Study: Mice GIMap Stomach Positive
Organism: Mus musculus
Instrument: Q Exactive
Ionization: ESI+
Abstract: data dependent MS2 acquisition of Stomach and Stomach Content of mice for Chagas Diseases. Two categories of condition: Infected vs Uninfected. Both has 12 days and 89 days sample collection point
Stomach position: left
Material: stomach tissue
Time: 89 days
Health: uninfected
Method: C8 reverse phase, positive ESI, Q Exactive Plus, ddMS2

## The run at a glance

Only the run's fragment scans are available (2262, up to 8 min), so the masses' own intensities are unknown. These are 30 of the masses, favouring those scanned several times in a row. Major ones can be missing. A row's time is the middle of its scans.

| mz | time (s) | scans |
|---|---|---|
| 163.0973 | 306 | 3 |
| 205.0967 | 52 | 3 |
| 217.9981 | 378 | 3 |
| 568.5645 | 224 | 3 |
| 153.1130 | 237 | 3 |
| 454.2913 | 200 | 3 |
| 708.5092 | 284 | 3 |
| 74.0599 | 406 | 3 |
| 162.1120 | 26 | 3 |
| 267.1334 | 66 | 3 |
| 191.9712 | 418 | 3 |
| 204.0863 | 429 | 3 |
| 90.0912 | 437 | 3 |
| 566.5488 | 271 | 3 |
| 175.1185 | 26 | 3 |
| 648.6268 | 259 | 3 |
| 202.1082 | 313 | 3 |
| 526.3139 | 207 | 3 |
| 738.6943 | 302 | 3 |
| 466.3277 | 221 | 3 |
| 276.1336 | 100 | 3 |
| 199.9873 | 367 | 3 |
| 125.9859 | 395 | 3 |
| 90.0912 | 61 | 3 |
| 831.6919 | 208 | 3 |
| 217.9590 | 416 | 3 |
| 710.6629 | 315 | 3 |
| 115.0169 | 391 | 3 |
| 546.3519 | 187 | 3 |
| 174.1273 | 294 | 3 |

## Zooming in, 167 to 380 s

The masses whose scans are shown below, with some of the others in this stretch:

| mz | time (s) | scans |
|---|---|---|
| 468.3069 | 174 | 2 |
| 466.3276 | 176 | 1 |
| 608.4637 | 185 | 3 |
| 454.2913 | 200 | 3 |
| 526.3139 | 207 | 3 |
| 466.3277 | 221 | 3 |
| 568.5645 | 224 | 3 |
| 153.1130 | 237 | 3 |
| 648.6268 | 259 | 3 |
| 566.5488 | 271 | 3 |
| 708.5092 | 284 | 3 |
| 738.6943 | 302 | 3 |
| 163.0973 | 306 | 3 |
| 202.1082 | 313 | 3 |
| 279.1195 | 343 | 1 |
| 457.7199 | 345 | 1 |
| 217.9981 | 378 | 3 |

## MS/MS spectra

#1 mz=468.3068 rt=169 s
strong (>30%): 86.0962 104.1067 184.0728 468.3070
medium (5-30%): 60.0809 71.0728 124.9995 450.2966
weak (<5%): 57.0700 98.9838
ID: Lipid: LPC 14:0 (C22H46NO7P, [M+H]+).
Peak formulas, by exact mass:
m/z 60.0809 C3H10N+
m/z 86.0962 C5H12N+
m/z 104.1067 C5H14NO+
m/z 124.9995 C2H6O4P+
m/z 184.0728 C5H15NO4P+
m/z 450.2966 C22H45NO6P+ (H2O lost)
m/z 468.3070 precursor

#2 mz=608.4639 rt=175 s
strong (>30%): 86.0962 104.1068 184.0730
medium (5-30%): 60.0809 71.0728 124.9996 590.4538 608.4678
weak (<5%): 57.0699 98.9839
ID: lysophosphatidylcholine; LPC 24:0; C32H66NO7P; [M+H]+.
Peak formulas, by exact mass:
m/z 60.0809 C3H10N+
m/z 86.0962 C5H12N+
m/z 98.9839 H4O4P+
m/z 104.1068 C5H14NO+
m/z 124.9996 C2H6O4P+
m/z 184.0730 C5H15NO4P+
m/z 590.4538 C32H65NO6P+ (H2O lost)
m/z 608.4678 precursor

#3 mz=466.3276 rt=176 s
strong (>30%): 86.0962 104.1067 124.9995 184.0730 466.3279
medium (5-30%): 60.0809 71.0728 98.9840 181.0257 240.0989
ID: [M+H]+ of LPC O-15:1, C23H48NO6P.
Peak formulas, by exact mass:
m/z 60.0809 C3H10N+
m/z 86.0962 C5H12N+
m/z 98.9840 H4O4P+
m/z 104.1067 C5H14NO+
m/z 124.9995 C2H6O4P+
m/z 181.0257 C5H10O5P+
m/z 184.0730 C5H15NO4P+
m/z 240.0989 C8H19NO5P+
m/z 466.3279 precursor

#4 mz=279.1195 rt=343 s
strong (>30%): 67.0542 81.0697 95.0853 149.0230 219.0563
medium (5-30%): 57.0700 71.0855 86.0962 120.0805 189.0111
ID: Small ions: 120.0805 C8H10N+, 95.0853 C7H11+, 86.0962 C5H12N+, 81.0697 C6H9+, 71.0855 C5H11+, 67.0542 C5H7+, 57.0700 C4H9+. Commonly read as 120.0805 (phenylalanine immonium), 86.0962 (leucine or isoleucine immonium), though other structures fit.

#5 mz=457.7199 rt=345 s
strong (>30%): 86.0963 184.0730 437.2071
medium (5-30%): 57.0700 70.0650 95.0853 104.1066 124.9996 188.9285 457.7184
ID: Small ions: 104.1066 C5H14NO+, 95.0853 C7H11+, 86.0963 C5H12N+, 70.0650 C4H8N+, 57.0700 C4H9+. Commonly read as 104.1066 (choline), 70.0650 (proline immonium), though other structures fit.

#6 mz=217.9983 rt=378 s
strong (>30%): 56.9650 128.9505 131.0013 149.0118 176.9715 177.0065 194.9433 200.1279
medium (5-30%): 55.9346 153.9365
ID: Reads as iron adduct ion (FeC5H10N2O4+).

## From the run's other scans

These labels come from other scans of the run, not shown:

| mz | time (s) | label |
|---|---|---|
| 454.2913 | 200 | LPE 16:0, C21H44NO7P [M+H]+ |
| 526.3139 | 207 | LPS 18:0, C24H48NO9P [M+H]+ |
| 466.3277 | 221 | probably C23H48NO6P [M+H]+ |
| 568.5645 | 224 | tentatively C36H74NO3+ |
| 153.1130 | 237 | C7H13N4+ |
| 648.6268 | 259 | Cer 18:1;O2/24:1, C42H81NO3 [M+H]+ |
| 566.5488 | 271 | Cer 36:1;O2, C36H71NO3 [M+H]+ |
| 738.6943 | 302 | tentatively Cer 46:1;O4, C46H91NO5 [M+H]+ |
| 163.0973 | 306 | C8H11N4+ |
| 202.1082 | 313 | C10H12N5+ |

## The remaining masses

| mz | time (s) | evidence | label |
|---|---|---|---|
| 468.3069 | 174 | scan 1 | LPC 14:0, C22H46NO7P [M+H]+ |
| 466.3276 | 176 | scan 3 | LPC O-15:1, C23H48NO6P [M+H]+ |
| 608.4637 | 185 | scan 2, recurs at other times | LPC 24:0, C32H66NO7P [M+H]+ (perhaps background, or a peak's tail) |
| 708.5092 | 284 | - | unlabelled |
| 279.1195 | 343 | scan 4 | unlabelled |
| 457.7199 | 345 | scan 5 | unlabelled |
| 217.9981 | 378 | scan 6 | probably an iron adduct ion |